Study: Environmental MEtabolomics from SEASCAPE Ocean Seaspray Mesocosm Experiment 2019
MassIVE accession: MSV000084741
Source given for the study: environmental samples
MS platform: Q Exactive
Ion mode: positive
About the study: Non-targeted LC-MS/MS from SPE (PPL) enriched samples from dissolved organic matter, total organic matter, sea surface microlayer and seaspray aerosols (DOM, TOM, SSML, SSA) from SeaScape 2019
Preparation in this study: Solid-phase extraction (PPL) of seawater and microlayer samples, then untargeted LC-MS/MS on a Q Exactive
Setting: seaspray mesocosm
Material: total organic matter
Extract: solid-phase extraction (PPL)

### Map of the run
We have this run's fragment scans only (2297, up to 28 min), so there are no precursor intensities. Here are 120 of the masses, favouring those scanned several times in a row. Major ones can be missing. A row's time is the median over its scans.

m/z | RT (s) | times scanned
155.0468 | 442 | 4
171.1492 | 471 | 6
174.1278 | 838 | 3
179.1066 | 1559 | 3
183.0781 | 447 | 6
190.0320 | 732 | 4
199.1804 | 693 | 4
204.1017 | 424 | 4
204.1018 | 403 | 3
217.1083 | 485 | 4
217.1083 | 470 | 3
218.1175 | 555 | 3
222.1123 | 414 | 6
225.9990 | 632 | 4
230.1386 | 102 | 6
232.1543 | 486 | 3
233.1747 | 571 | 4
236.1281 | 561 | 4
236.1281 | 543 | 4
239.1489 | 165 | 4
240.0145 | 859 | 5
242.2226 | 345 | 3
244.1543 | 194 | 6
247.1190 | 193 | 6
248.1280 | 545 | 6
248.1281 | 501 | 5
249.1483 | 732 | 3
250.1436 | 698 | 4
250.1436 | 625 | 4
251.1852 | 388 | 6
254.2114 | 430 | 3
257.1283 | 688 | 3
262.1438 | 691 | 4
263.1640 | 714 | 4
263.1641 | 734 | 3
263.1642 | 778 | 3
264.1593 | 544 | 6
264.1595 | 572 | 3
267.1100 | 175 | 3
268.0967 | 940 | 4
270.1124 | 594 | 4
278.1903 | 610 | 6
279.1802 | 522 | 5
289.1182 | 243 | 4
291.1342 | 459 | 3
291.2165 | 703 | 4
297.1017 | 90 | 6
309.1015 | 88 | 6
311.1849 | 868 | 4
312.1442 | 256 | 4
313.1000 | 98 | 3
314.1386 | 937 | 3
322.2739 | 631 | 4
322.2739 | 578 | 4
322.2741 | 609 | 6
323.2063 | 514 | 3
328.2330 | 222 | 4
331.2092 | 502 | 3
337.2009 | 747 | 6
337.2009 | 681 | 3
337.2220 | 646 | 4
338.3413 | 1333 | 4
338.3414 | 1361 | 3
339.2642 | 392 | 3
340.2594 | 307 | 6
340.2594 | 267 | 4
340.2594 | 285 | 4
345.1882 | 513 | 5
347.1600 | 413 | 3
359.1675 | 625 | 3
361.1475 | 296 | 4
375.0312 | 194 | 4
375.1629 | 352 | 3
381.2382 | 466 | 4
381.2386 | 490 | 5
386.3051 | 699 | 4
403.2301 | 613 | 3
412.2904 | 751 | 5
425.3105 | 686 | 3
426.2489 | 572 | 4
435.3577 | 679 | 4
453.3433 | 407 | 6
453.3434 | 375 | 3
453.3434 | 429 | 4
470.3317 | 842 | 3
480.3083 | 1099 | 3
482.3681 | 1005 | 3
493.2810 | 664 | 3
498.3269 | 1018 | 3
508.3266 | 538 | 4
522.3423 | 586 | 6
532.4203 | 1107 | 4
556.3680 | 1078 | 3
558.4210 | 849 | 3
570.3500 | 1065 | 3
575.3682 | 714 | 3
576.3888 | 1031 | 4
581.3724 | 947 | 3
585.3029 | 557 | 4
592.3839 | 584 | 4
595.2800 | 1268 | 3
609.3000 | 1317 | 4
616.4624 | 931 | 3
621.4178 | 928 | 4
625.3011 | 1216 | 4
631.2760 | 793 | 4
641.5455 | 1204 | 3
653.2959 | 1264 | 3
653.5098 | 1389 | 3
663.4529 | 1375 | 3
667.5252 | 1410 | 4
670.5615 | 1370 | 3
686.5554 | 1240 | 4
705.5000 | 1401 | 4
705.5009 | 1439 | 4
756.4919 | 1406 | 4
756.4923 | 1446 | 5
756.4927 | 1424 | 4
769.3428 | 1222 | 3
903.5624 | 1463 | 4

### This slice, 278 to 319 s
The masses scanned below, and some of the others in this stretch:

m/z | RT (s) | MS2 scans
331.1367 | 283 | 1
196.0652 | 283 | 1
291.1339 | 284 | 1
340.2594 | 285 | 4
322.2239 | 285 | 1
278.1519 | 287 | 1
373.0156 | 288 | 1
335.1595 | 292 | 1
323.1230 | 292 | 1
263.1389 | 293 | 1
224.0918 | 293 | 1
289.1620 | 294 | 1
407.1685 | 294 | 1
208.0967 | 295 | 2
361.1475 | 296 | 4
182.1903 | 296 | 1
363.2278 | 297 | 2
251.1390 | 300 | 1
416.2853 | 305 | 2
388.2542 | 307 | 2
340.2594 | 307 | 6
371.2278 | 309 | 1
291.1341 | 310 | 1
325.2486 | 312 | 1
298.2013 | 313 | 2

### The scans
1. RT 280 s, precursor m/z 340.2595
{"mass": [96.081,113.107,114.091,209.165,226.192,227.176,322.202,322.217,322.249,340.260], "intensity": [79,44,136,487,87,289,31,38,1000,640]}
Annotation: Likely O=C1CCCCCNC(=O)CCCCCNC(=O)CCCCCN1 (C18H33N3O3, [M+H]+). Estimated probability 0.73.
Ranked candidates for C18H33N3O3 [M+H]+:
  O=C1CCCCCNC(=O)CCCCCNC(=O)CCCCCN1, p=73%
  none of these, p=27%
Peak formulas, by exact mass:
  340.260 C18H34N3O3+ (precursor)
  322.249 C18H32N3O2+
  227.176 C12H23N2O2+
  226.192 C12H24N3O+
  209.165 C12H21N2O+
  114.091 C6H12NO+
  113.107 C6H13N2+
  96.081 C6H10N+

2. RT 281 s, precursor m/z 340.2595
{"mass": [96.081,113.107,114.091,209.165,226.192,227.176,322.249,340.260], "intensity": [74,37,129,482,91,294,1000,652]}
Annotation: Likely O=C1CCCCCNC(=O)CCCCCNC(=O)CCCCCN1 (C18H33N3O3, [M+H]+). Estimated probability 0.74.
Ranked candidates for C18H33N3O3 [M+H]+:
  O=C1CCCCCNC(=O)CCCCCNC(=O)CCCCCN1, p=74%
  none of these, p=26%
Peak formulas, by exact mass:
  340.260 C18H34N3O3+ (precursor)
  322.249 C18H32N3O2+
  227.176 C12H23N2O2+
  226.192 C12H24N3O+
  209.165 C12H21N2O+
  114.091 C6H12NO+
  96.081 C6H10N+

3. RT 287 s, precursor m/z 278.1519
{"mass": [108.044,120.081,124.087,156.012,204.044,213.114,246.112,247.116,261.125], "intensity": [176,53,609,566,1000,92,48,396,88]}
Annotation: By mass alone: 124.087 C6H10N3+, 120.081 C8H10N+, 108.044 C6H6NO+. No formula scored well. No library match.

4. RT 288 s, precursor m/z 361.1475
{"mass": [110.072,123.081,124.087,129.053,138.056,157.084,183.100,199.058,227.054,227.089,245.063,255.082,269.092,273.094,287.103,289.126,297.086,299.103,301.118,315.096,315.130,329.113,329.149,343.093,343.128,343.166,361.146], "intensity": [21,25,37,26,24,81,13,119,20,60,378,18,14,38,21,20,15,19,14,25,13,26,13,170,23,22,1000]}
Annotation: Likely formula C14H26O9 ([M+Na]+, ion C14H26NaO9+). Estimated probability 0.85.
Peak formulas, by exact mass:
  361.146 C14H26NaO9+ (precursor)
  289.126 C11H22NaO7+
  273.094 C10H18NaO7+
  245.063 C8H14NaO7+
  227.089 C9H16NaO5+
  199.058 C7H12NaO5+
  157.084 C6H14NaO3+
  129.053 C4H10NaO3+
  123.081 C8H11O+

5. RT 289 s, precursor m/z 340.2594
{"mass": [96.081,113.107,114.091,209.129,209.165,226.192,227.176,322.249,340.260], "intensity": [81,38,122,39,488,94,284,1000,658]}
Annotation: Likely O=C1CCCCCNC(=O)CCCCCNC(=O)CCCCCN1 (C18H33N3O3, [M+H]+). Estimated probability 0.74.
Ranked candidates for C18H33N3O3 [M+H]+:
  O=C1CCCCCNC(=O)CCCCCNC(=O)CCCCCN1, p=74%
  none of these, p=26%
Peak formulas, by exact mass:
  340.260 C18H34N3O3+ (precursor)
  322.249 C18H32N3O2+
  227.176 C12H23N2O2+
  226.192 C12H24N3O+
  209.165 C12H21N2O+
  114.091 C6H12NO+
  96.081 C6H10N+

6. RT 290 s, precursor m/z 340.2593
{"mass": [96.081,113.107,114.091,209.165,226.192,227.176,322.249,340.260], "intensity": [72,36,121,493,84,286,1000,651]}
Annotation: Likely O=C1CCCCCNC(=O)CCCCCNC(=O)CCCCCN1 (C18H33N3O3, [M+H]+). Estimated probability 0.74.
Ranked candidates for C18H33N3O3 [M+H]+:
  O=C1CCCCCNC(=O)CCCCCNC(=O)CCCCCN1, p=74%
  none of these, p=26%
Peak formulas, by exact mass:
  340.260 C18H34N3O3+ (precursor)
  322.249 C18H32N3O2+
  227.176 C12H23N2O2+
  226.192 C12H24N3O+
  209.165 C12H21N2O+
  114.091 C6H12NO+
  96.081 C6H10N+

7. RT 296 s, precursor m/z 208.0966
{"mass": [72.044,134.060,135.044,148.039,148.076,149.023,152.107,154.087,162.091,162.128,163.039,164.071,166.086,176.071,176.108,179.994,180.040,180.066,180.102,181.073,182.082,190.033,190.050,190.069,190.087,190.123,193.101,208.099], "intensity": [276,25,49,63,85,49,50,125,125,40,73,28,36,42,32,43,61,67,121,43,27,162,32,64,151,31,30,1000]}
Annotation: Mass differences fit H2O to 190.087, CO to 180.102, CH2O2 to 162.091, C2H4O2 to 148.076. By mass alone: 166.086 C9H12NO2+, 154.087 C8H12NO2+, 152.107 C9H14NO+, 72.044 C3H6NO+. No formula scored well. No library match.

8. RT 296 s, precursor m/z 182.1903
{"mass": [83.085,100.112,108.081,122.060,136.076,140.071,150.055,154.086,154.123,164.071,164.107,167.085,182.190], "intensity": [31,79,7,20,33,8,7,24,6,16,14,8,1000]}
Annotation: Composition C12H24N+; not identified further.

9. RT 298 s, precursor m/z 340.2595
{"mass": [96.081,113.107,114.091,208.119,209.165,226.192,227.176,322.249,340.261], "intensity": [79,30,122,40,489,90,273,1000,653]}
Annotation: Likely O=C1CCCCCNC(=O)CCCCCNC(=O)CCCCCN1 (C18H33N3O3, [M+H]+). Estimated probability 0.73.
Ranked candidates for C18H33N3O3 [M+H]+:
  O=C1CCCCCNC(=O)CCCCCNC(=O)CCCCCN1, p=73%
  none of these, p=27%
Peak formulas, by exact mass:
  340.261 C18H34N3O3+ (precursor)
  322.249 C18H32N3O2+
  227.176 C12H23N2O2+
  226.192 C12H24N3O+
  209.165 C12H21N2O+
  114.091 C6H12NO+
  96.081 C6H10N+

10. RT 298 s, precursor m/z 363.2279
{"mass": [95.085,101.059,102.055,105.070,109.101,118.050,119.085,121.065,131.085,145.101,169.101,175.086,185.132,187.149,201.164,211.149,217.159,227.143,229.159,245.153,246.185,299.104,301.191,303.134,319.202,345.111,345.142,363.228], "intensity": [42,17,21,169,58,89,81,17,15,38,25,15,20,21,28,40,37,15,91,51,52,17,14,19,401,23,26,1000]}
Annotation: Composition C20H31N2O4+; not identified further. Estimated probability 0.92.
Peak formulas, by exact mass:
  363.228 C20H31N2O4+ (precursor)
  319.202 C18H27N2O3+
  246.185 C16H24NO+
  245.153 C16H21O2+
  229.159 C16H21O+
  217.159 C15H21O+
  211.149 C16H19+
  201.164 C15H21+
  185.132 C14H17+
  169.101 C13H13+
  145.101 C11H13+
  121.065 C8H9O+
  119.085 C9H11+
  118.050 C4H8NO3+
  109.101 C8H13+
  105.070 C8H9+
  102.055 C4H8NO2+
  101.059 C5H9O2+
  95.085 C7H11+

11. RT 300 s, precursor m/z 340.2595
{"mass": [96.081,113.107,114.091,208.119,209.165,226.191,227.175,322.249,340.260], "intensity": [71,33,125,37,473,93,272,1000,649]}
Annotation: Likely O=C1CCCCCNC(=O)CCCCCNC(=O)CCCCCN1 (C18H33N3O3, [M+H]+). Estimated probability 0.73.
Ranked candidates for C18H33N3O3 [M+H]+:
  O=C1CCCCCNC(=O)CCCCCNC(=O)CCCCCN1, p=73%
  none of these, p=27%
Peak formulas, by exact mass:
  340.260 C18H34N3O3+ (precursor)
  322.249 C18H32N3O2+
  227.175 C12H23N2O2+
  226.191 C12H24N3O+
  209.165 C12H21N2O+
  114.091 C6H12NO+
  96.081 C6H10N+

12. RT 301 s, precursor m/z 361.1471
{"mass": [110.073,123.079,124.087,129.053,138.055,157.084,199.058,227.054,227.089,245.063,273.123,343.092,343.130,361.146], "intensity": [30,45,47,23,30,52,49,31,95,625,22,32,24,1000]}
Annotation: Likely formula C14H26O9 ([M+Na]+, ion C14H26NaO9+). Estimated probability 0.88.
Peak formulas, by exact mass:
  361.146 C14H26NaO9+ (precursor)
  245.063 C8H14NaO7+
  227.089 C9H16NaO5+
  199.058 C7H12NaO5+
  157.084 C6H14NaO3+

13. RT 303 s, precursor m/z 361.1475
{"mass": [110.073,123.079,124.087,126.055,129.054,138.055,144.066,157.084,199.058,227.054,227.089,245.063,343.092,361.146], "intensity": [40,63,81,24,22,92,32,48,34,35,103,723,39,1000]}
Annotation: Likely formula C14H26O9 ([M+Na]+, ion C14H26NaO9+). Estimated probability 0.87.
Peak formulas, by exact mass:
  361.146 C14H26NaO9+ (precursor)
  245.063 C8H14NaO7+
  227.089 C9H16NaO5+
  199.058 C7H12NaO5+
  157.084 C6H14NaO3+

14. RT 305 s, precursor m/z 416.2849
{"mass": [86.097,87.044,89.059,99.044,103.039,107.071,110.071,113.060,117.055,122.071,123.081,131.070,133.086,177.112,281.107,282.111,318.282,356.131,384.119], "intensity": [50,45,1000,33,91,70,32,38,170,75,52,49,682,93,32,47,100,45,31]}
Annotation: Likely formula C18H38O9 ([M+NH4]+, ion C18H42NO9+). Estimated probability 0.92.
Ranked candidates for C18H38O9 [M+NH4]+:
  3,6,9,12,15,18,21,24-octaoxahexacosan-1-ol, CCOCCOCCOCCOCCOCCOCCOCCOCCO, p=22%
  OCCOCCOCCOCCCCOCCOCCOCCOCCO, p=11%
  none of these, p=67%
Peak formulas, by exact mass:
  177.112 C8H17O4+
  133.086 C6H13O3+
  131.070 C6H11O3+
  123.081 C8H11O+
  117.055 C5H9O3+
  107.071 C4H11O3+
  103.039 C4H7O3+
  89.059 C4H9O2+
  87.044 C4H7O2+

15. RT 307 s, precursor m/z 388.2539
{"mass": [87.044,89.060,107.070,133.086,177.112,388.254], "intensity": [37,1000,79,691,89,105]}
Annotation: [M+NH4]+ of C16H34O9: Octaethylene glycol, OCCOCCOCCOCCOCCOCCOCCOCCO. Estimated probability 0.91.
Ranked candidates for C16H34O9 [M+NH4]+:
  Octaethylene glycol, OCCOCCOCCOCCOCCOCCOCCOCCO, p=91%
  none of these, p=9%
Peak formulas, by exact mass:
  388.254 C16H38NO9+ (precursor)
  177.112 C8H17O4+ (piece *CCOCCOCCOCCO)
  133.086 C6H13O3+ (piece *CCOCCOCCO)
  107.070 C4H11O3+ (piece *OCCOCCO)
  89.060 C4H9O2+ (piece *CCOCCO)

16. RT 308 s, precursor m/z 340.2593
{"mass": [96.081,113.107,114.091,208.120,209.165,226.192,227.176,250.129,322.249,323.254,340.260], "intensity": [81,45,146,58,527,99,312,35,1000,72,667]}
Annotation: Likely O=C1CCCCCNC(=O)CCCCCNC(=O)CCCCCN1 (C18H33N3O3, [M+H]+). Estimated probability 0.74. Likely class: Lactams.
Ranked candidates for C18H33N3O3 [M+H]+:
  O=C1CCCCCNC(=O)CCCCCNC(=O)CCCCCN1, p=74%
  none of these, p=26%
Peak formulas, by exact mass:
  340.260 C18H34N3O3+ (precursor)
  322.249 C18H32N3O2+
  227.176 C12H23N2O2+
  226.192 C12H24N3O+
  209.165 C12H21N2O+
  114.091 C6H12NO+
  113.107 C6H13N2+
  96.081 C6H10N+

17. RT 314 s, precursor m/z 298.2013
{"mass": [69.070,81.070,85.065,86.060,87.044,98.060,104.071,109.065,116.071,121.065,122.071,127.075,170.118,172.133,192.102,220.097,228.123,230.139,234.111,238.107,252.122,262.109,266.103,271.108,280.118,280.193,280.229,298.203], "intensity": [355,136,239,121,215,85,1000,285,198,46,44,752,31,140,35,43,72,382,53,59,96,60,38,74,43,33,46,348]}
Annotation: Composition C16H28NO4+; not identified further. Estimated probability 0.99.
Peak formulas, by exact mass:
  298.203 C16H28NO4+ (precursor)
  230.139 C11H20NO4+
  228.123 C11H18NO4+
  172.133 C9H18NO2+
  127.075 C7H11O2+
  121.065 C8H9O+
  116.071 C5H10NO2+
  109.065 C7H9O+
  104.071 C4H10NO2+
  98.060 C5H8NO+
  87.044 C4H7O2+
  86.060 C4H8NO+
  85.065 C5H9O+
  81.070 C6H9+
  69.070 C5H9+

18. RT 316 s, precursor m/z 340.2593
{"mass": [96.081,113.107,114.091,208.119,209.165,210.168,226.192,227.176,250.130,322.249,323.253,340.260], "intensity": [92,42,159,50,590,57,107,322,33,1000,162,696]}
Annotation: Likely O=C1CCCCCNC(=O)CCCCCNC(=O)CCCCCN1 (C18H33N3O3, [M+H]+). Estimated probability 0.75.
Ranked candidates for C18H33N3O3 [M+H]+:
  O=C1CCCCCNC(=O)CCCCCNC(=O)CCCCCN1, p=75%
  none of these, p=25%
Peak formulas, by exact mass:
  340.260 C18H34N3O3+ (precursor)
  322.249 C18H32N3O2+
  227.176 C12H23N2O2+
  226.192 C12H24N3O+
  209.165 C12H21N2O+
  114.091 C6H12NO+
  113.107 C6H13N2+
  96.081 C6H10N+

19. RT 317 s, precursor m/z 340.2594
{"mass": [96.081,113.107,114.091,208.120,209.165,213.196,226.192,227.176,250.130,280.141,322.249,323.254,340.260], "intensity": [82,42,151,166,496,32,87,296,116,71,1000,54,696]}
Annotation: Likely O=C1CCCCCNC(=O)CCCCCNC(=O)CCCCCN1 (C18H33N3O3, [M+H]+). Estimated probability 0.73.
Ranked candidates for C18H33N3O3 [M+H]+:
  O=C1CCCCCNC(=O)CCCCCNC(=O)CCCCCN1, p=73%
  none of these, p=27%
Peak formulas, by exact mass:
  340.260 C18H34N3O3+ (precursor)
  322.249 C18H32N3O2+
  227.176 C12H23N2O2+
  226.192 C12H24N3O+
  209.165 C12H21N2O+
  208.120 C11H16N2O2+•
  114.091 C6H12NO+
  113.107 C6H13N2+
  96.081 C6H10N+

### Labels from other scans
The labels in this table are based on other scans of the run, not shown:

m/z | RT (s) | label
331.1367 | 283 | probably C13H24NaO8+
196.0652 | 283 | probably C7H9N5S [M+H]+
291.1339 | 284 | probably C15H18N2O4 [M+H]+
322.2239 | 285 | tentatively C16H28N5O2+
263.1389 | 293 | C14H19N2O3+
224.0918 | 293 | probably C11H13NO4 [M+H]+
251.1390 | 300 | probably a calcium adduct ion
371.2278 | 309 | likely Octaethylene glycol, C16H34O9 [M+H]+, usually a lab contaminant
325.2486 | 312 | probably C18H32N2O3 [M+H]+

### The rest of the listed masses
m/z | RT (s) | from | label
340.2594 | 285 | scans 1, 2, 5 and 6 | likely O=C1CCCCCNC(=O)CCCCCNC(=O)CCCCCN1, C18H33N3O3 [M+H]+, usually a lab contaminant
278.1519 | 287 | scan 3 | unknown
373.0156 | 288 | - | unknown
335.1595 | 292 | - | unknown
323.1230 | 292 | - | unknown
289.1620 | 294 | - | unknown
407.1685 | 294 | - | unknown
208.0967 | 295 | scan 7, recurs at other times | unknown (perhaps background, or a peak's tail)
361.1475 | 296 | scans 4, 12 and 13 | probably C14H26O9 [M+Na]+
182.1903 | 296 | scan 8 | probably C12H24N+
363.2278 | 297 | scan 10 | C20H31N2O4+
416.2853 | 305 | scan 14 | probably C18H38O9 [M+NH4]+, in a PEG-type series, so probably a contaminant
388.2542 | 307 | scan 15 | Octaethylene glycol, C16H34O9 [M+NH4]+, usually a lab contaminant
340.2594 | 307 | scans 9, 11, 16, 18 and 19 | likely O=C1CCCCCNC(=O)CCCCCNC(=O)CCCCCN1, C18H33N3O3 [M+H]+, usually a lab contaminant
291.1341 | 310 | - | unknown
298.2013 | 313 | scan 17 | C16H28NO4+